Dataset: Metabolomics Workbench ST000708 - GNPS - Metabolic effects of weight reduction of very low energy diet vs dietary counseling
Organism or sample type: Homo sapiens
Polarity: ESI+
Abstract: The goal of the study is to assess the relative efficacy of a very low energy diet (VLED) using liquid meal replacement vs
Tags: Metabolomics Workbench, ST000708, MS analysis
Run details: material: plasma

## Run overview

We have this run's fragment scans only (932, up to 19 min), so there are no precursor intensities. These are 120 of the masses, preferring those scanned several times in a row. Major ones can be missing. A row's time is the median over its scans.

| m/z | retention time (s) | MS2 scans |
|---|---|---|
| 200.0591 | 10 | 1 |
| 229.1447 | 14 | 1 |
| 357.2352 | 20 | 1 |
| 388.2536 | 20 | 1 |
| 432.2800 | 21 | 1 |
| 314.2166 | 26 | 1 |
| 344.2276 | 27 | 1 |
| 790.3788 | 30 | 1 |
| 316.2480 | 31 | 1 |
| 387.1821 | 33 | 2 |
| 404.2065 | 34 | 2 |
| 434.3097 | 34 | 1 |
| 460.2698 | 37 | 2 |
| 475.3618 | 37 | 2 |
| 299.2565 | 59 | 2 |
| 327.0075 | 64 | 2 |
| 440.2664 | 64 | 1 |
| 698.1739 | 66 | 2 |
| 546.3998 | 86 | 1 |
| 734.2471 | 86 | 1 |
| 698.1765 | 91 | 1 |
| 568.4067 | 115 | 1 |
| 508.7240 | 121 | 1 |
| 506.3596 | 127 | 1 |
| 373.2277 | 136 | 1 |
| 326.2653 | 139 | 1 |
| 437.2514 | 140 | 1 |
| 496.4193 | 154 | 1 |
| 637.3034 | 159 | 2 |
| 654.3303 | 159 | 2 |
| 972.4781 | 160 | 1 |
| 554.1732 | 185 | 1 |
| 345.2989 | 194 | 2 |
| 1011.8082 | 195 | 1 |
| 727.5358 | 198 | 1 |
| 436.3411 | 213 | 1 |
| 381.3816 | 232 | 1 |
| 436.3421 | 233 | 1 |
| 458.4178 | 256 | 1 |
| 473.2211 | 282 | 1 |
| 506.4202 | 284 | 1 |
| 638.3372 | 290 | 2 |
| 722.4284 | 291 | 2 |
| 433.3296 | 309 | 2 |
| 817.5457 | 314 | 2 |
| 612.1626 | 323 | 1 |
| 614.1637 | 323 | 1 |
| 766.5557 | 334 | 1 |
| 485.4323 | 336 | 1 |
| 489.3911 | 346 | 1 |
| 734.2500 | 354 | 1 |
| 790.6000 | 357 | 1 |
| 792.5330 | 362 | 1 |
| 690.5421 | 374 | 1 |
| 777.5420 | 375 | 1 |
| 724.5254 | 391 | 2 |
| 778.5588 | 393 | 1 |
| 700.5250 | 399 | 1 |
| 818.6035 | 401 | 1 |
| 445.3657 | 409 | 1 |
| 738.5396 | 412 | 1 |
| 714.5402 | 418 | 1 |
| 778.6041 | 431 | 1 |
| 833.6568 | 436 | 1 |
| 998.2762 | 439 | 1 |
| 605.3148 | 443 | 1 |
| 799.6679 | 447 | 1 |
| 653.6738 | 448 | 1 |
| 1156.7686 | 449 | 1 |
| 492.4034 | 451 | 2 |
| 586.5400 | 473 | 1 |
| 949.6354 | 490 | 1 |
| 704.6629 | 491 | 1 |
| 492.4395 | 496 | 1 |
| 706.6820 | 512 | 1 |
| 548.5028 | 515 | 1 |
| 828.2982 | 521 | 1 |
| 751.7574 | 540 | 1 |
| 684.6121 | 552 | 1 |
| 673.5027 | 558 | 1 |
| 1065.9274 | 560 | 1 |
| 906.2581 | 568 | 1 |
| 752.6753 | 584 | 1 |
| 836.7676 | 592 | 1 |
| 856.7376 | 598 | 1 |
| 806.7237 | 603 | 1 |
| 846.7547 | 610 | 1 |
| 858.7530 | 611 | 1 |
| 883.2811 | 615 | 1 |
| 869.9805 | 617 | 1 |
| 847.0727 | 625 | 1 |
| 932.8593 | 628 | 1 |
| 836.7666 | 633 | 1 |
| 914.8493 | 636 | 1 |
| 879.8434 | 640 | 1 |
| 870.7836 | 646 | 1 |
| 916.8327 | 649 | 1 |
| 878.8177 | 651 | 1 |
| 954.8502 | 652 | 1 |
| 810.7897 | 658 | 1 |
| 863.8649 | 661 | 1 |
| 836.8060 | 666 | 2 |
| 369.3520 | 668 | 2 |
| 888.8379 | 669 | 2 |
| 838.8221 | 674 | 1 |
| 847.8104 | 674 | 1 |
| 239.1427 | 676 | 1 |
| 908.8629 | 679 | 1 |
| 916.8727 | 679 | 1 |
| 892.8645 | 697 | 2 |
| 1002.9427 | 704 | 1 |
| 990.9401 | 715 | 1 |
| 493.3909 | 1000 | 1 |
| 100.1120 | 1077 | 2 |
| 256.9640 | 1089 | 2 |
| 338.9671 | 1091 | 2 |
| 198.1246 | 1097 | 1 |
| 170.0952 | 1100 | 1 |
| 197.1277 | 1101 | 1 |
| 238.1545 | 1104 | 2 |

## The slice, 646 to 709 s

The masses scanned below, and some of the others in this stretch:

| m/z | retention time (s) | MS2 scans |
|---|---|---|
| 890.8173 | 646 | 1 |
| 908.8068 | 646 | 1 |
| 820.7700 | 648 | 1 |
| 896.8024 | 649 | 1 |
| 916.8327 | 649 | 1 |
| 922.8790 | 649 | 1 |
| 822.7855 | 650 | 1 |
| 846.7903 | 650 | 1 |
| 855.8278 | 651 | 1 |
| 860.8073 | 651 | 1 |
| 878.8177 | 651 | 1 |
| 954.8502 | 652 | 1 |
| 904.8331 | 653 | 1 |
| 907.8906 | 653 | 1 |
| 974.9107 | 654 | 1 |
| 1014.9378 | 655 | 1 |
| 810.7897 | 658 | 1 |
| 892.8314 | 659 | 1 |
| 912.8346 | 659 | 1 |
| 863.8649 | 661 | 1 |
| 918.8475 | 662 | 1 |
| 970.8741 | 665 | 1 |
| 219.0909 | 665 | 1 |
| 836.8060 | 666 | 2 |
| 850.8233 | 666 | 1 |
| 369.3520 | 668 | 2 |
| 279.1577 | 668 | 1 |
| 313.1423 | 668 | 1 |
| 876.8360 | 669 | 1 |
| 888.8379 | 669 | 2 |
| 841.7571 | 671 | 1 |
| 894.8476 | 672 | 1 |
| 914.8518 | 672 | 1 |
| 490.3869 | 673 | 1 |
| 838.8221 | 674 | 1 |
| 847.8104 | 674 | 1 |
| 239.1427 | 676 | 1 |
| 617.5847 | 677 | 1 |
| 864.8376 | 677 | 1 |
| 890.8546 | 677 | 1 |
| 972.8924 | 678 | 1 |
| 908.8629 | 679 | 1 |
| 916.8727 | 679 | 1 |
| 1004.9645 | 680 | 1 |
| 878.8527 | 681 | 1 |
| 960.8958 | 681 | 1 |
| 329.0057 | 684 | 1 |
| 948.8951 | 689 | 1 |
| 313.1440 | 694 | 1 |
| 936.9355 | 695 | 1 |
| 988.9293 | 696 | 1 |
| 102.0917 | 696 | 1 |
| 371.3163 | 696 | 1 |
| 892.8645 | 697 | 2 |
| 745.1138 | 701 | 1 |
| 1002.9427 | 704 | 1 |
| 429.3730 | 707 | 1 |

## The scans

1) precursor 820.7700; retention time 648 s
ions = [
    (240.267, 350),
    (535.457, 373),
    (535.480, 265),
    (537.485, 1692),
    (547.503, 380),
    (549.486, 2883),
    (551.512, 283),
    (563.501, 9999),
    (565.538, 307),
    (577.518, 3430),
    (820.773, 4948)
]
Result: Best ion formula, uncertain: C52H102NO5+.
Peaks: 537.485: C34H65O4+; 549.486: C35H65O4+; 563.501: C36H67O4+; 577.518: C37H69O4+; 820.773: C52H102NO5+ precursor

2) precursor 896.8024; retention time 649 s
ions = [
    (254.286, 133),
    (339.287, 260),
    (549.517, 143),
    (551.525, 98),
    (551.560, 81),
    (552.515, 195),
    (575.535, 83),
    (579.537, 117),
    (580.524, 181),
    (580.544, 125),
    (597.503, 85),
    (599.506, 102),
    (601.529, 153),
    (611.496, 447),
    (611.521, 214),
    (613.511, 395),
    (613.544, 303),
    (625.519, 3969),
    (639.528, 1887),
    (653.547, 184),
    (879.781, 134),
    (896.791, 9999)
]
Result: Best ion formula, uncertain: C58H106NO5+.
Peaks: 552.515: C38H66NO+; 625.519: C41H69O4+; 653.547: C43H73O4+

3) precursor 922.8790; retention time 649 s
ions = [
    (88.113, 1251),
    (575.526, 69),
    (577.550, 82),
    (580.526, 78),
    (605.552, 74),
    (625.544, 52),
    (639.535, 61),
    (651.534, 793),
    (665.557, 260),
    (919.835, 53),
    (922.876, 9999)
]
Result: Best ion formula, uncertain: C58H116NO6+.
Peaks: 575.526: C34H71O6+; 580.526: C36H70NO4+; 922.876: C58H116NO6+ precursor

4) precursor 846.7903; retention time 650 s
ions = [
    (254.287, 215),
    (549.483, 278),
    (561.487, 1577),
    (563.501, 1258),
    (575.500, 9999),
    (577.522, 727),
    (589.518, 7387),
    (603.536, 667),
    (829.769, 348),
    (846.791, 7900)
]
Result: Best ion formula, uncertain: C54H104NO5+.
Peaks: 561.487: C36H65O4+; 563.501: C36H67O4+; 575.500: C37H67O4+; 577.522: C37H69O4+; 589.518: C38H69O4+; 603.536: C39H71O4+; 846.791: C54H104NO5+ precursor

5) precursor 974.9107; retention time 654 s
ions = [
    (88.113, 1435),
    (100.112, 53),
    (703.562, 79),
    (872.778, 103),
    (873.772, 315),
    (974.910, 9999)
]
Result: Best ion formula, uncertain: C62H120NO6+.

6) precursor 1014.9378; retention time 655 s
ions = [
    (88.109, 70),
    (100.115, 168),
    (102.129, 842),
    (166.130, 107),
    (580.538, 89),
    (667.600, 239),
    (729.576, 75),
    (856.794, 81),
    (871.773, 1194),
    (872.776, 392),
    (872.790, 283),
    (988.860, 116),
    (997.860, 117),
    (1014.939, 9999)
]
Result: Best ion formula, uncertain: C65H124NO6+. A better scan would help confirm this.

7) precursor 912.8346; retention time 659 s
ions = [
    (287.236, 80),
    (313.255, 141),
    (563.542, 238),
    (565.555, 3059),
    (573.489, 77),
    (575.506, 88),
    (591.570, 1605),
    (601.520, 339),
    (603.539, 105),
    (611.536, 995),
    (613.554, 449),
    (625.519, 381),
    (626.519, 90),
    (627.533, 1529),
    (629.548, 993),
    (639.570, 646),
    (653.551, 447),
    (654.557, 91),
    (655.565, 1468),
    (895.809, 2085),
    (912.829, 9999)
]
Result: Losses from the precursor: NH3 to 895.809. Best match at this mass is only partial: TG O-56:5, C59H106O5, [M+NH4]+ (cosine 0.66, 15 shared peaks). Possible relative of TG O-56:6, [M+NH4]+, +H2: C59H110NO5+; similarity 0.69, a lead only.

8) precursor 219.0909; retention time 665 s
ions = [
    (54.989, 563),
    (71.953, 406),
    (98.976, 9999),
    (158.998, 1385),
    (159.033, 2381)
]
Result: Reads as metal adduct ion.

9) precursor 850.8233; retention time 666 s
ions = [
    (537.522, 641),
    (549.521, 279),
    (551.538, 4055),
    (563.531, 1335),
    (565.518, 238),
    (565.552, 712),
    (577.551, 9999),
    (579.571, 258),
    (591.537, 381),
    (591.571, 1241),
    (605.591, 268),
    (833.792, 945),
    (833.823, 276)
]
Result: The ion is C54H108NO5+.

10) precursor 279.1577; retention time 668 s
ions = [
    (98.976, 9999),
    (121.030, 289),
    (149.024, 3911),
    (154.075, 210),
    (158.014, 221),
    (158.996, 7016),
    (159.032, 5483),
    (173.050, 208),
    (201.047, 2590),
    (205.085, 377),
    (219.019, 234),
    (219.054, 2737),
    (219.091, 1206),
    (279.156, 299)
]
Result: Reads as calcium adduct ion (CaC10H27N2O4+).

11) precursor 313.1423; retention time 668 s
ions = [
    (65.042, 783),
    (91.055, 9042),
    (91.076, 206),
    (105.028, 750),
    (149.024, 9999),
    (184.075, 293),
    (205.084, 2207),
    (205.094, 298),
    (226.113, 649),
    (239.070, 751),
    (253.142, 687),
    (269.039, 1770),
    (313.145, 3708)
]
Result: [M+H]+ of C19H20O4; probably Benzyl butyl phthalate, CCCCOC(=O)c1ccccc1C(=O)OCc1ccccc1 or a near isomer.
Peaks: 91.055: C7H7+; 149.024: C8H5O3+; 239.070: C15H11O3+ (loss of C4H10O); 313.145: C19H21O4+ precursor
Ranked candidates for C19H20O4 [M+H]+: Benzyl butyl phthalate, CCCCOC(=O)c1ccccc1C(=O)OCc1ccccc1: 0.44; something else: 0.56

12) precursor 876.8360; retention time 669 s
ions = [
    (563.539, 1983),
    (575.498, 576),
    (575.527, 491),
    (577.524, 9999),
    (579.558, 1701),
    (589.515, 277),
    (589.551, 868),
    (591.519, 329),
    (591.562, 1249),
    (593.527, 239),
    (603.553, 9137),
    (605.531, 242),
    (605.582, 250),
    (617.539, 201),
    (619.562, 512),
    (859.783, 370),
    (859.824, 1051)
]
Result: Best ion formula, uncertain: C56H110NO5+. A better scan would help confirm this.

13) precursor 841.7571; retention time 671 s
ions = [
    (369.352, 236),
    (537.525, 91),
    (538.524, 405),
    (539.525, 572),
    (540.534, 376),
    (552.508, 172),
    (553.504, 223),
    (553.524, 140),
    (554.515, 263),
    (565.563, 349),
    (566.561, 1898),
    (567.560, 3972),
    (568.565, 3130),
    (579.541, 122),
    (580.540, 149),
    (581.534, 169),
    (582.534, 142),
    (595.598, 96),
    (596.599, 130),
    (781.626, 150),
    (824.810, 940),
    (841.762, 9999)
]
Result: The ion is C53H102NaO5+. This ion alone may not settle the call.

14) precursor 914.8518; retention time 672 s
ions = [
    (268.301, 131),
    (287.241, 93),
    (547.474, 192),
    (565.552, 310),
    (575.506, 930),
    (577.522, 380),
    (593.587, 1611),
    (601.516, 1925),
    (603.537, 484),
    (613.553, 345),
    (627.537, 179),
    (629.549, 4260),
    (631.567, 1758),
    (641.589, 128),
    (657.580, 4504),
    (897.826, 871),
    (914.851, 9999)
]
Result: Ion C59H112NO5+, likely [M+NH4]+ of C59H108O5; structure open. Class: Glycerolipids.
Peaks: 547.474: C35H63O4+; 565.552: C37H73O3+; 575.506: C37H67O4+; 577.522: C37H69O4+; 593.587: C39H77O3+; 601.516: C39H69O4+; 603.537: C39H71O4+; 613.553: C41H73O3+; 629.549: C41H73O4+; 631.567: C41H75O4+; 657.580: C43H77O4+; 897.826: C59H109O5+ (loss of NH3); 914.851: C59H112NO5+ precursor

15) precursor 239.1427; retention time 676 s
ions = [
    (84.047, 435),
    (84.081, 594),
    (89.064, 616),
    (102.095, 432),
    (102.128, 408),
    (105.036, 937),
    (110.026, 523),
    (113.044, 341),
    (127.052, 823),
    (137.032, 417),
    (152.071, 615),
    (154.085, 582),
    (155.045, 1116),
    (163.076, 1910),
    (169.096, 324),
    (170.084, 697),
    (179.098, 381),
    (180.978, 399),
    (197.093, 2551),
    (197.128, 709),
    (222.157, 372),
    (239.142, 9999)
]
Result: Fragments with one fitting formula: 102.128 C6H16N+.

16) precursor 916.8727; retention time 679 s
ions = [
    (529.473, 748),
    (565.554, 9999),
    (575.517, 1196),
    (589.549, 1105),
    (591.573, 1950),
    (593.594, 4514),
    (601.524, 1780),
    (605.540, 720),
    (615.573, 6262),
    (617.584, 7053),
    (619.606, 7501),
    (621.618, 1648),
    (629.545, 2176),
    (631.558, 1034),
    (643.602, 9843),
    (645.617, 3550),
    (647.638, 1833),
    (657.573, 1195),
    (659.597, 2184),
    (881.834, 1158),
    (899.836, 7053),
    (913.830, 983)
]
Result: Ion C59H114NO5+, likely [M+NH4]+ of C59H110O5; structure open. Class: Glycerolipids.
Peaks: 565.554: C37H73O3+; 591.573: C39H75O3+; 615.573: C41H75O3+; 617.584: C41H77O3+; 621.618: C41H81O3+; 643.602: C43H79O3+; 645.617: C43H81O3+; 659.597: C43H79O4+; 881.834: C59H109O4+ (loss of H2O + NH3); 899.836: C59H111O5+ (loss of NH3)

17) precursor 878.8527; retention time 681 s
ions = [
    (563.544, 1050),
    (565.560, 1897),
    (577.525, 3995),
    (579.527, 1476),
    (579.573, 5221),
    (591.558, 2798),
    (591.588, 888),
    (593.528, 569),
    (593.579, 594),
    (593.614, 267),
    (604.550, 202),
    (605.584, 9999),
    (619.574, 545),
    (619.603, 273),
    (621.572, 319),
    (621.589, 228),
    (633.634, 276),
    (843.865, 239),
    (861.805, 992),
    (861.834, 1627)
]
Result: Best ion formula, uncertain: C56H112NO5+.
Peaks: 579.573: C38H75O3+; 605.584: C40H77O3+

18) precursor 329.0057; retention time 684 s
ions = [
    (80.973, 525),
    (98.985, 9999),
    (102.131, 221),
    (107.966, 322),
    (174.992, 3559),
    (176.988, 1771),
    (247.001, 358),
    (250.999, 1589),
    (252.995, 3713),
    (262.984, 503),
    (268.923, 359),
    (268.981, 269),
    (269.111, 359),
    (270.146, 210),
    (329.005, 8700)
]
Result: Best ion formula, uncertain: C9H19Cl3O4P+. The selected precursor is its M+2 isotope peak.

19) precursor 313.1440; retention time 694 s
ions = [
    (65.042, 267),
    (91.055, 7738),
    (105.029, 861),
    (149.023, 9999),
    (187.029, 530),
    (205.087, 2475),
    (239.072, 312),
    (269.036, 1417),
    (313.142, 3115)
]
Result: [M+H]+ of C19H20O4; probably Benzyl butyl phthalate, CCCCOC(=O)c1ccccc1C(=O)OCc1ccccc1 or a near isomer. Class: Benzene and substituted derivatives.
Peaks: 91.055: C7H7+; 149.023: C8H5O3+; 205.087: C12H13O3+; 313.142: C19H21O4+ precursor
Ranked candidates for C19H20O4 [M+H]+: Benzyl butyl phthalate, CCCCOC(=O)c1ccccc1C(=O)OCc1ccccc1: 0.45; something else: 0.55

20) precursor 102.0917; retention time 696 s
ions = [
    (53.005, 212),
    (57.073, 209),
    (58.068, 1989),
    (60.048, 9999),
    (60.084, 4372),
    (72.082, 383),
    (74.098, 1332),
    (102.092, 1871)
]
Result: Best ion formula, uncertain: C5H12NO+. Much of the strong signal is not assigned to this ion.

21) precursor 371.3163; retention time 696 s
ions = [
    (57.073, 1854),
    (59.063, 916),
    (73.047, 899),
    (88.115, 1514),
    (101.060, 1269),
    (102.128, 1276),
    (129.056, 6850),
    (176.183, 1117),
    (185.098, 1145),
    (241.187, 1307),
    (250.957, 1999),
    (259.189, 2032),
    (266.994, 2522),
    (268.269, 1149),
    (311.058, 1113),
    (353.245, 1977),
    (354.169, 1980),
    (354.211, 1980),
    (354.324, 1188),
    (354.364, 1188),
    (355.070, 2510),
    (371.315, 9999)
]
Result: Best ion formula, uncertain: C22H43O4+.

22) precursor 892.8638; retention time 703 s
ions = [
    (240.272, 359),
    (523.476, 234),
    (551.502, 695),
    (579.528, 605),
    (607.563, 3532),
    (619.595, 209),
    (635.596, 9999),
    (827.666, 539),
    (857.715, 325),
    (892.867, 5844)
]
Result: Best ion formula, uncertain: C57H114NO5+.
Peaks: 551.502: C35H67O4+; 607.563: C39H75O4+; 635.596: C41H79O4+; 892.867: C57H114NO5+ precursor

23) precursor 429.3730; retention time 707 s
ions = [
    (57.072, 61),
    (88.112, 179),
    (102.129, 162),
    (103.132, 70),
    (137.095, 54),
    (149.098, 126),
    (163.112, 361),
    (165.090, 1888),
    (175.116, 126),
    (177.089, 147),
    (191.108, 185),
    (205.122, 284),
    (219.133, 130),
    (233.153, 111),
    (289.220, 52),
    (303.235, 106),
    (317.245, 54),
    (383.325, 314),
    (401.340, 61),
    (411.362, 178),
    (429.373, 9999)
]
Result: The ion is C29H49O2+. A better scan would help confirm this.
Peaks: 163.112: C11H15O+; 165.090: C10H13O2+; 205.122: C13H17O2+; 233.153: C15H21O2+; 411.362: C29H47O+ (loss of H2O); 429.373: C29H49O2+ precursor
Ranked candidates for C29H48O2 [M+H]+: Cc1c(C)c2c(c(C)c1O)CCC(C)(C=CCC(C)CCCC(C)CCCC(C)C)O2: 0.23; something else: 0.77

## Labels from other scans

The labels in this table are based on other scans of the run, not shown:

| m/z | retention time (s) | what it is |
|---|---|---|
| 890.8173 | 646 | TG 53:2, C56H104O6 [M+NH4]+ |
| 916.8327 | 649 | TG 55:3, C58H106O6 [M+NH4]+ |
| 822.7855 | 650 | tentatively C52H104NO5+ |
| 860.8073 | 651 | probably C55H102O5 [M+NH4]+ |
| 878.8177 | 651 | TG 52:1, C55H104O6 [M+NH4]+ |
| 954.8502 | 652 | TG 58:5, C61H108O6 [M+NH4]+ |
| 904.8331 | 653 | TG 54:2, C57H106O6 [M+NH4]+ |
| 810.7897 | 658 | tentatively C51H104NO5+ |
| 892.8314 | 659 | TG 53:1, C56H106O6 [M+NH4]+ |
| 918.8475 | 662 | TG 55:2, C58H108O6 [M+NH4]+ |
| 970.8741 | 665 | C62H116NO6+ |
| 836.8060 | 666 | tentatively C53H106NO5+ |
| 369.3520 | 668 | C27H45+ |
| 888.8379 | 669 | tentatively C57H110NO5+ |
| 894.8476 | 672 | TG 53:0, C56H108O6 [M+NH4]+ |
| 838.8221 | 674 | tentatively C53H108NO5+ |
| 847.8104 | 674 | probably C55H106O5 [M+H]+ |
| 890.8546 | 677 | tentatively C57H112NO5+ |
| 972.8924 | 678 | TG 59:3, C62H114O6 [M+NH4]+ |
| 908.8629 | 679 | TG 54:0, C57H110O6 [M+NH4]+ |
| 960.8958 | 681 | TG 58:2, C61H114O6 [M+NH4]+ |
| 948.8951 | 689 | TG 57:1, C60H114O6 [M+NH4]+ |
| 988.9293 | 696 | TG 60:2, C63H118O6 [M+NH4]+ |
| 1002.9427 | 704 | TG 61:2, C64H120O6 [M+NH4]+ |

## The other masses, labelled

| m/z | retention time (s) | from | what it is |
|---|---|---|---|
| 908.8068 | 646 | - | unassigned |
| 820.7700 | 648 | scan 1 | tentatively C52H102NO5+ |
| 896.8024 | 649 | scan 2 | tentatively C58H106NO5+ |
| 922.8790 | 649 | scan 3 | tentatively C58H116NO6+ |
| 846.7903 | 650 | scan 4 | tentatively C54H104NO5+ |
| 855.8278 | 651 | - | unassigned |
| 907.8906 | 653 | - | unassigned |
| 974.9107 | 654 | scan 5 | tentatively C62H120NO6+ |
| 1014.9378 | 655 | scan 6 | tentatively C65H124NO6+ |
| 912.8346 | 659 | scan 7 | unassigned |
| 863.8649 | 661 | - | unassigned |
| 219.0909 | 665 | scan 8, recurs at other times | probably a metal adduct ion (perhaps background, or a peak's tail) |
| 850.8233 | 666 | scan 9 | probably C54H108NO5+ |
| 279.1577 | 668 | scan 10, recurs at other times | probably a calcium adduct ion (perhaps background, or a peak's tail) |
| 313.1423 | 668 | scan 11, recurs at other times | likely Benzyl butyl phthalate or an isomer, C19H20O4 [M+H]+, usually a lab contaminant (perhaps background, or a peak's tail) |
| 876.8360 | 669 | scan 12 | tentatively C56H110NO5+ |
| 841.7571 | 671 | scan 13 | probably C53H102NaO5+ |
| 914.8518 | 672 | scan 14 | probably C59H108O5 [M+NH4]+ |
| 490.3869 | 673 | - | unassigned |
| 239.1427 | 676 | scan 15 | unassigned |
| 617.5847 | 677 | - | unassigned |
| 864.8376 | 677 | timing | probably [M+NH4]+ of the molecule that gives 847.8104 (C55H106O5) |
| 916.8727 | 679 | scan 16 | probably C59H110O5 [M+NH4]+ |
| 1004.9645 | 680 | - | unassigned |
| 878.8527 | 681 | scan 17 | tentatively C56H112NO5+ |
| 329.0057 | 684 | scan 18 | perhaps an isotope peak of C9H19Cl3O4P+ |
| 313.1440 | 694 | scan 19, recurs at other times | likely Benzyl butyl phthalate or an isomer, C19H20O4 [M+H]+, usually a lab contaminant (perhaps background, or a peak's tail) |
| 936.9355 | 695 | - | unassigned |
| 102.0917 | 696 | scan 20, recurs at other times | tentatively C5H12NO+ (the spectrum may be mixed) (perhaps background, or a peak's tail) |
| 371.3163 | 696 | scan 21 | tentatively C22H43O4+ |
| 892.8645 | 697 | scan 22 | tentatively C57H114NO5+ |
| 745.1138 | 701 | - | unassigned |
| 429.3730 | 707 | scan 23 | probably C29H49O2+ |

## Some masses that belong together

- At 674 s, 2 masses probably come from one molecule, C55H106O5: 847.8104 [M+H]+ and 864.8376 [M+NH4]+.